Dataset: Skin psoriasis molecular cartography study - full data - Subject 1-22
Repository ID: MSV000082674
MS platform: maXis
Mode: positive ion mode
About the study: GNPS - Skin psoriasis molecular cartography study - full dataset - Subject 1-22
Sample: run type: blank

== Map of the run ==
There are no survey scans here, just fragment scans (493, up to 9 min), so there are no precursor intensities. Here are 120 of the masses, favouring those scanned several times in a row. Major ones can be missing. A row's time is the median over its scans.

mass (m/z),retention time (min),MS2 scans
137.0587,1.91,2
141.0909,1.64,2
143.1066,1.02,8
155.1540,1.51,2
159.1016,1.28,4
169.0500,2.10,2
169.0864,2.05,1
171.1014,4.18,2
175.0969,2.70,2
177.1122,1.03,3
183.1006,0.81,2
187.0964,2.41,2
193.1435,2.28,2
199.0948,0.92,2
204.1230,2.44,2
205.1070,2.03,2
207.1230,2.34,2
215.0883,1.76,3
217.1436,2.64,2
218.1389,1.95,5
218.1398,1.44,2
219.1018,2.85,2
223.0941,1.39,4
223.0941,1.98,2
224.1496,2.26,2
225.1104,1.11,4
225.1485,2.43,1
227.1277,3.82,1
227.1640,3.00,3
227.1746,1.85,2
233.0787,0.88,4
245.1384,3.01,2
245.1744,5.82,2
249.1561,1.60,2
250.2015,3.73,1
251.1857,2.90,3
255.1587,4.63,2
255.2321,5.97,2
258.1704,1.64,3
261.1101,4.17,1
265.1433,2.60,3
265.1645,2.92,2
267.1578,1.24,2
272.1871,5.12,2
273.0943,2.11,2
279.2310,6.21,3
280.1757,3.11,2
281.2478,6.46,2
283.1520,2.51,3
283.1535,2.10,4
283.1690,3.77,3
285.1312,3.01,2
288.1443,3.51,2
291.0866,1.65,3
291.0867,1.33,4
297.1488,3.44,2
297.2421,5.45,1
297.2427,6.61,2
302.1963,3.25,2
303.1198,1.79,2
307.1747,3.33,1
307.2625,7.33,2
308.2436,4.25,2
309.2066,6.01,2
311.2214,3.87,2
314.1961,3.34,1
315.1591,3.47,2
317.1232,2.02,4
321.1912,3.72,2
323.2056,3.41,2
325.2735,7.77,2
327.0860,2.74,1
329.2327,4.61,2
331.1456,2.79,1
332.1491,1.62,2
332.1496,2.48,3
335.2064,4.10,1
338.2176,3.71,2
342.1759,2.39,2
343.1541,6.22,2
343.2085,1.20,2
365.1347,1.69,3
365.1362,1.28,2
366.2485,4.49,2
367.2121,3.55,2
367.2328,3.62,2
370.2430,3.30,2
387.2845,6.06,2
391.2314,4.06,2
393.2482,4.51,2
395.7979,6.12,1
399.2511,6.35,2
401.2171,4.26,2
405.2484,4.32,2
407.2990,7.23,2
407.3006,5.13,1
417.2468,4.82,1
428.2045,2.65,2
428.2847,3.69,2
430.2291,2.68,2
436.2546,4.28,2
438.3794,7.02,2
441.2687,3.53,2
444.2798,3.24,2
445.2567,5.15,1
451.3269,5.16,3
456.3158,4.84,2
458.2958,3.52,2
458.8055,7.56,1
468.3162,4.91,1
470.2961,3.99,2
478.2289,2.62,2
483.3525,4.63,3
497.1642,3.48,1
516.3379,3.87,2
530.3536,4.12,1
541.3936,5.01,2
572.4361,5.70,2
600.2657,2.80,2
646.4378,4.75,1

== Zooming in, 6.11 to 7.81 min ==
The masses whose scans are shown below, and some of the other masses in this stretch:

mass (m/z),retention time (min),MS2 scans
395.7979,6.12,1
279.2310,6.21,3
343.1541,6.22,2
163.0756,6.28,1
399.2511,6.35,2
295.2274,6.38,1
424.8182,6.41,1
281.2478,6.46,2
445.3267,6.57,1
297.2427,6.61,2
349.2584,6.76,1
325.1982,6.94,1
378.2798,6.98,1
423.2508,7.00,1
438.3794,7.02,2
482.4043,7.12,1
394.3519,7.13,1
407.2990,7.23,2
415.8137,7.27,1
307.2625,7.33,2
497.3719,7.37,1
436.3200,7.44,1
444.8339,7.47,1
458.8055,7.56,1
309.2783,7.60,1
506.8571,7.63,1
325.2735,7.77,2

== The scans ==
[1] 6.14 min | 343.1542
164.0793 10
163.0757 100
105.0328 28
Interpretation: [M+H]+ of C20H22O5; best candidate, uncertain: Di(propylene glycol) dibenzoate, CC(COCC(C)OC(=O)c1ccccc1)OC(=O)c1ccccc1. Likely class: Benzene and substituted derivatives.
Assigned peaks: 105.0328 C7H5O+; 163.0757 C10H11O2+ (loss of C10H12O3)
Possible structures for C20H22O5 [M+H]+ (probability): Di(propylene glycol) dibenzoate, CC(COCC(C)OC(=O)c1ccccc1)OC(=O)c1ccccc1 (61%); 2-(2-benzoyloxypropoxy)propyl benzoate, CC(COC(=O)c1ccccc1)OCC(C)OC(=O)c1ccccc1 (11%); 3-(3-benzoyloxypropoxy)propyl benzoate, O=C(OCCCOCCCOC(=O)c1ccccc1)c1ccccc1 (10%); 2-(1-benzoyloxypropan-2-yloxy)propyl benzoate, CC(COC(=O)c1ccccc1)OC(C)COC(=O)c1ccccc1 (9%); not listed (9%)

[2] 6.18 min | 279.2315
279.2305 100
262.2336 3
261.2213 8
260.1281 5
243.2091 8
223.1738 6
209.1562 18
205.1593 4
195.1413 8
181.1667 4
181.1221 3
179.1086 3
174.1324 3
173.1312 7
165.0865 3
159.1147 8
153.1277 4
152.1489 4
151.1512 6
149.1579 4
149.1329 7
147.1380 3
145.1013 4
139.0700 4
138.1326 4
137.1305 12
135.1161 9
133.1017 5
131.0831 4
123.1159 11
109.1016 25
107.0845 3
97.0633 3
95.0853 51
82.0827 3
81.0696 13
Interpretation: The ion is C18H31O2+. Likely class: Fatty Acyls.
Assigned peaks: 81.0696 C6H9+ (loss of C12H22O2); 95.0853 C7H11+ (loss of C11H20O2); 107.0845 C8H11+ (loss of C10H20O2); 109.1016 C8H13+ (loss of C10H18O2); 123.1159 C9H15+ (loss of C9H16O2); 133.1017 C10H13+ (loss of C8H18O2); 135.1161 C10H15+ (loss of C8H16O2); 145.1013 C11H13+; 147.1380 C8H19O2+ (loss of C10H12); 149.1329 C11H17+ (loss of C7H14O2); 153.1277 C10H17O+ (loss of C8H14O); 181.1221 C11H17O2+ (loss of C7H14); 205.1593 C14H21O+ (loss of C4H10O); 243.2091 C18H27+ (loss of 2 H2O); 261.2213 C18H29O+ (loss of H2O); 279.2305 precursor

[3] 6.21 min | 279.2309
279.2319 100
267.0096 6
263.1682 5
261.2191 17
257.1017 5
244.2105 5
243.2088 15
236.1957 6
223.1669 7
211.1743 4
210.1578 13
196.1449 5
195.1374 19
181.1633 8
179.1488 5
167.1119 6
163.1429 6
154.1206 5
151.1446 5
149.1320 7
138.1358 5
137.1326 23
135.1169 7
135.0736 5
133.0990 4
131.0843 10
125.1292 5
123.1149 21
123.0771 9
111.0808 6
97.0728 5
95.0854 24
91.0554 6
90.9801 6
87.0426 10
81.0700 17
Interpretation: The ion is C18H31O2+.

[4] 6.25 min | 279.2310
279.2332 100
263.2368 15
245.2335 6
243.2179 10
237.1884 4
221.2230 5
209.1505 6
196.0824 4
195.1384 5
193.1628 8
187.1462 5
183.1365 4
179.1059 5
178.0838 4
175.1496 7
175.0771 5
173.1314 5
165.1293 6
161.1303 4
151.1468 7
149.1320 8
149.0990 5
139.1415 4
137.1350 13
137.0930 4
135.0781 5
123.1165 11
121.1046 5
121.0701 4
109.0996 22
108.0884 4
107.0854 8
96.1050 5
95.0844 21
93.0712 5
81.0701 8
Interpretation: The ion is C18H31O2+.

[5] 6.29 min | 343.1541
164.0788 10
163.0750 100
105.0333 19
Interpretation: [M+H]+ of C20H22O5; best candidate, uncertain: Di(propylene glycol) dibenzoate, CC(COCC(C)OC(=O)c1ccccc1)OC(=O)c1ccccc1. Likely class: Benzene and substituted derivatives.
Assigned peaks: 105.0333 C7H5O+; 163.0750 C10H11O2+ (loss of C10H12O3)
Possible structures for C20H22O5 [M+H]+ (probability): Di(propylene glycol) dibenzoate, CC(COCC(C)OC(=O)c1ccccc1)OC(=O)c1ccccc1 (61%); 2-(2-benzoyloxypropoxy)propyl benzoate, CC(COC(=O)c1ccccc1)OCC(C)OC(=O)c1ccccc1 (11%); 3-(3-benzoyloxypropoxy)propyl benzoate, O=C(OCCCOCCCOC(=O)c1ccccc1)c1ccccc1 (10%); 2-(1-benzoyloxypropan-2-yloxy)propyl benzoate, CC(COC(=O)c1ccccc1)OC(C)COC(=O)c1ccccc1 (9%); not listed (9%)

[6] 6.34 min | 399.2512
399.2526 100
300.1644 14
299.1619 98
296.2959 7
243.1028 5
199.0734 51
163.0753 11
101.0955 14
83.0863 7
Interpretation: Formula C18H39O7P, ion [M+H]+. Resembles Tri(butoxyethyl)phosphate (CCCCOCCOP(=O)(OCCOCCCC)OCCOCCCC) but not peak for peak; possibly an isomer. Could also be CCCCOC(C)OP(=O)(OC(C)OCCCC)OC(C)OCCCC. (Organic acids and derivatives > Organic phosphoric acids and derivatives).
Assigned peaks: 83.0863 C6H11+; 101.0955 C6H13O+; 199.0734 C6H16O5P+; 299.1619 C12H28O6P+ (loss of C6H12O); 399.2526 precursor

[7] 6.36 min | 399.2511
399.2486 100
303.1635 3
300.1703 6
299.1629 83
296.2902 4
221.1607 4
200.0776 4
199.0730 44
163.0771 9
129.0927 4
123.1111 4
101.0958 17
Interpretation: [M+H]+ of C18H39O7P, probably Tri(butoxyethyl)phosphate, CCCCOCCOP(=O)(OCCOCCCC)OCCOCCCC. Likely class: Organic phosphoric acids and derivatives. A better scan would help confirm this.
Assigned peaks: 101.0958 C6H13O+ (*CCOCCCC); 199.0730 C6H16O5P+; 299.1629 C12H28O6P+ (*OP(=O)(OCCOCCCC)OCCOCCCC); 399.2486 precursor
Possible structures for C18H39O7P [M+H]+ (probability): Tri(butoxyethyl)phosphate, CCCCOCCOP(=O)(OCCOCCCC)OCCOCCCC (85%); tris[2-(2-methylpropoxy)ethyl] phosphate, CC(C)COCCOP(=O)(OCCOCC(C)C)OCCOCC(C)C (3%); not listed (12%)

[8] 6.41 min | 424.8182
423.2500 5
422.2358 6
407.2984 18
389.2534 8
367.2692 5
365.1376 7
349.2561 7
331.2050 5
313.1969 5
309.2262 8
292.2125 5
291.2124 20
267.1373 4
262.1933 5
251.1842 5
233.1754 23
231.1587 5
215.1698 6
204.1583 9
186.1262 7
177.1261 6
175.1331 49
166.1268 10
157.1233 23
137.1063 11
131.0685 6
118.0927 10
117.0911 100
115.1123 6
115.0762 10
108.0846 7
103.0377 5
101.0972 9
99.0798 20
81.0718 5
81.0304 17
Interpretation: Low-mass fragments fit 157.1233 C9H17O2+, 115.1123 C7H15O+, 115.0762 C6H11O2+, 101.0972 C6H13O+.

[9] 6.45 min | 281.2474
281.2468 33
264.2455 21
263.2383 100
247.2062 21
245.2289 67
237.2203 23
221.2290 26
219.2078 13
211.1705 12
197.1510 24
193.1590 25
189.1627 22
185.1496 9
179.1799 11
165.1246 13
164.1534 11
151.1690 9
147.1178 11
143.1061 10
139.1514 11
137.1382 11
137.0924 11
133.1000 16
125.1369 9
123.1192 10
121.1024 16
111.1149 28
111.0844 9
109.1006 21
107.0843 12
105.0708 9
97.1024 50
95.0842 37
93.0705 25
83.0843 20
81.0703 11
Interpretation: The ion is C18H33O2+. A better scan would help confirm this.

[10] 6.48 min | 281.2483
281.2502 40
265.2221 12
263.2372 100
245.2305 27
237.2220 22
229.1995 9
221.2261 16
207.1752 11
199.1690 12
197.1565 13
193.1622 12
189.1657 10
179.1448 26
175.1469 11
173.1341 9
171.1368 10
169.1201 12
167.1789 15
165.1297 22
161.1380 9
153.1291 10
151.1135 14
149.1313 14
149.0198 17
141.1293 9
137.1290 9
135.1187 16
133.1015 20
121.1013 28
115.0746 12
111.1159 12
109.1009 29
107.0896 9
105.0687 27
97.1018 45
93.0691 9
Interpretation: The ion is C18H33O2+. Likely class: Fatty Acyls.
Assigned peaks: 93.0691 C7H9+ (loss of C11H24O2); 97.1018 C7H13+ (loss of C11H20O2); 105.0687 C8H9+; 109.1009 C8H13+ (loss of C10H20O2); 111.1159 C8H15+ (loss of C10H18O2); 115.0746 C6H11O2+ (loss of C12H22); 121.1013 C9H13+ (loss of C9H20O2); 133.1015 C10H13+; 149.1313 C11H17+ (loss of C7H16O2); 167.1789 C12H23+ (loss of C6H10O2); 171.1368 C10H19O2+ (loss of C8H14); 199.1690 C12H23O2+ (loss of C6H10); 207.1752 C14H23O+ (loss of C4H10O); 221.2261 C16H29+ (loss of C2H4O2); 237.2220 C16H29O+ (loss of C2H4O); 263.2372 C18H31O+ (loss of H2O); 281.2502 precursor

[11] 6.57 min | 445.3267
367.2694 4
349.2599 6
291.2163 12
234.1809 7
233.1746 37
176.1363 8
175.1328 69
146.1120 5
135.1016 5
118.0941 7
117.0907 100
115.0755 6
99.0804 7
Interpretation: Candidate ion formulas, none certain: C23H45N2O6+ 0.25.

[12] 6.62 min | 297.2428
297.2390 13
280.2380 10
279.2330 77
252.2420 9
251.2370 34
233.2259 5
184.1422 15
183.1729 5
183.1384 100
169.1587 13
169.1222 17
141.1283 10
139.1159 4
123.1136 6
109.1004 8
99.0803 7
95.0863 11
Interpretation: The ion is C18H33O3+.
Assigned peaks: 95.0863 C7H11+; 99.0803 C6H11O+ (loss of C12H22O2); 109.1004 C8H13+ (loss of C10H20O3); 141.1283 C9H17O+ (loss of C9H16O2); 169.1222 C10H17O2+ (loss of C8H16O); 169.1587 C11H21O+ (loss of C7H12O2); 183.1384 C11H19O2+ (loss of C7H14O); 183.1729 C12H23O+ (loss of C6H10O2); 233.2259 C17H29+ (loss of CH2O2 + H2O); 251.2370 C17H31O+ (loss of CH2O2); 279.2330 C18H31O2+ (loss of H2O); 297.2390 precursor

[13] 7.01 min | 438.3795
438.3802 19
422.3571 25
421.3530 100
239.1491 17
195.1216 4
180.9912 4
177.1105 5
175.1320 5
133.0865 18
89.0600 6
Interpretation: Best ion formula, uncertain: C23H52NO6+. This spectrum alone may not be enough to confirm it.
Assigned peaks: 175.1320 C9H19O3+; 195.1216 C8H19O5+; 239.1491 C10H23O6+ (loss of C13H29N); 421.3530 C23H49O6+ (loss of NH3); 438.3802 precursor
Possible structures for C23H48O6 [M+NH4]+ (probability): 2-[2-[2-[2-(2-tridecoxyethoxy)ethoxy]ethoxy]ethoxy]ethanol, CCCCCCCCCCCCCOCCOCCOCCOCCOCCO (12%); not listed (88%)

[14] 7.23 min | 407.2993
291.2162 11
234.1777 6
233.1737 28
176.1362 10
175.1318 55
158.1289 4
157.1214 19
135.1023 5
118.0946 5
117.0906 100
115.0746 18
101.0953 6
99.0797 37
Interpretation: The ion is C21H43O7+. Likely class: Organooxygen compounds.
Assigned peaks: 99.0797 C6H11O+; 101.0953 C6H13O+; 115.0746 C6H11O2+; 117.0906 C6H13O2+; 135.1023 C6H15O3+; 157.1214 C9H17O2+; 175.1318 C9H19O3+; 233.1737 C12H25O4+ (loss of C9H18O3); 291.2162 C15H31O5+ (loss of C6H12O2)
Possible structures (probability): PPG (7), CC(O)COC(C)COC(C)COC(C)COC(C)COC(C)COC(C)CO as [M+H-H2O]+ (7%); C=CCOCC(C)OCC(C)OCC(C)OCC(C)OCC(C)OCC(C)O as [M+H]+ (3%); not listed (90%)

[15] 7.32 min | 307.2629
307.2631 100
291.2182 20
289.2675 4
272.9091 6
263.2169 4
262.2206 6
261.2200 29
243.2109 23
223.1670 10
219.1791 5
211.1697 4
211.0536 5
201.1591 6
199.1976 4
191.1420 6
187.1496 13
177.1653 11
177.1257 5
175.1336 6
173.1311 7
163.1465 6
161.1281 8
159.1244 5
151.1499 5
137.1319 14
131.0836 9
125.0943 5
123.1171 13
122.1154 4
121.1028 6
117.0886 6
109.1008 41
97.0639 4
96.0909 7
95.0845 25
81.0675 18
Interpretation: A weak lead: FA 18:3 ethyl ester, C20H34O2, [M+H]+.

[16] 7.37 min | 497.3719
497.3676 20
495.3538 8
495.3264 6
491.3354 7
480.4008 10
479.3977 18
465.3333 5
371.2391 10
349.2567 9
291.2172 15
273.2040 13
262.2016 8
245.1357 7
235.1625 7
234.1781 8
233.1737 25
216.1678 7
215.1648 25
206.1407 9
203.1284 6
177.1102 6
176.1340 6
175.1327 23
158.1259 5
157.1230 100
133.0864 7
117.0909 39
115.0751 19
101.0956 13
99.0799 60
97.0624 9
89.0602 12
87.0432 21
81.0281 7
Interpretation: Low-mass fragments fit 157.1230 C9H17O2+, 133.0864 C6H13O3+, 89.0602 C4H9O2+, 87.0432 C4H7O2+.

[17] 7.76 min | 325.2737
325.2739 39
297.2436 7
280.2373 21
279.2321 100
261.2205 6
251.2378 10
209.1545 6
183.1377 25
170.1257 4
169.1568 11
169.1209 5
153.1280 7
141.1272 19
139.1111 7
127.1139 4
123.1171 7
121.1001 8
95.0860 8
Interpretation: Ion C20H37O3+, likely [M+H]+ of C20H36O3; structure open.
Assigned peaks: 95.0860 C7H11+; 121.1001 C9H13+; 123.1171 C9H15+; 139.1111 C9H15O+ (loss of C11H22O2); 141.1272 C9H17O+ (loss of C11H20O2); 153.1280 C10H17O+ (loss of C10H20O2); 169.1209 C10H17O2+ (loss of C10H20O); 183.1377 C11H19O2+ (loss of C9H18O); 209.1545 C13H21O2+ (loss of C7H16O); 251.2378 C17H31O+ (loss of C3H6O2); 261.2205 C18H29O+; 279.2321 C18H31O2+ (loss of C2H6O); 297.2436 C18H33O3+ (loss of C2H4); 325.2739 precursor

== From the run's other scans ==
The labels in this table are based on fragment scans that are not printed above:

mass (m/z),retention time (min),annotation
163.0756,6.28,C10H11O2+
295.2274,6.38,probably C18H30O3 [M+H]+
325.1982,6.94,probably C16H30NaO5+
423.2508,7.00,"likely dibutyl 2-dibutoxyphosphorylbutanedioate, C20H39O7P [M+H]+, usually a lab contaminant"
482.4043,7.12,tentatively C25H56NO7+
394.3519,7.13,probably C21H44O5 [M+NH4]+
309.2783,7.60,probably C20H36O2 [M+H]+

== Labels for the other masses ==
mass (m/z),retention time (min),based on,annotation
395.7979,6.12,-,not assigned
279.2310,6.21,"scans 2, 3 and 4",C18H31O2+
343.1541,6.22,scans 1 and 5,"tentatively Di(propylene glycol) dibenzoate, C20H22O5 [M+H]+, usually a lab contaminant"
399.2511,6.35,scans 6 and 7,"likely Tri(butoxyethyl)phosphate, C18H39O7P [M+H]+, usually a lab contaminant"
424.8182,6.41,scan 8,not assigned
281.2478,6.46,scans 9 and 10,probably C18H33O2+
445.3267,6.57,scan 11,not assigned
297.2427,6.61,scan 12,C18H33O3+
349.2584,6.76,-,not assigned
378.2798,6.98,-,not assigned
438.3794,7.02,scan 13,tentatively C23H52NO6+
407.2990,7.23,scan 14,C21H43O7+
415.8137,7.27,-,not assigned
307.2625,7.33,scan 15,"tentatively FA 18:3 ethyl ester, C20H34O2 [M+H]+"
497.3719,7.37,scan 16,not assigned
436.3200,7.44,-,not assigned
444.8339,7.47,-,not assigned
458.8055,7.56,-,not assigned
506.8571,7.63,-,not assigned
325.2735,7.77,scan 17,probably C20H36O3 [M+H]+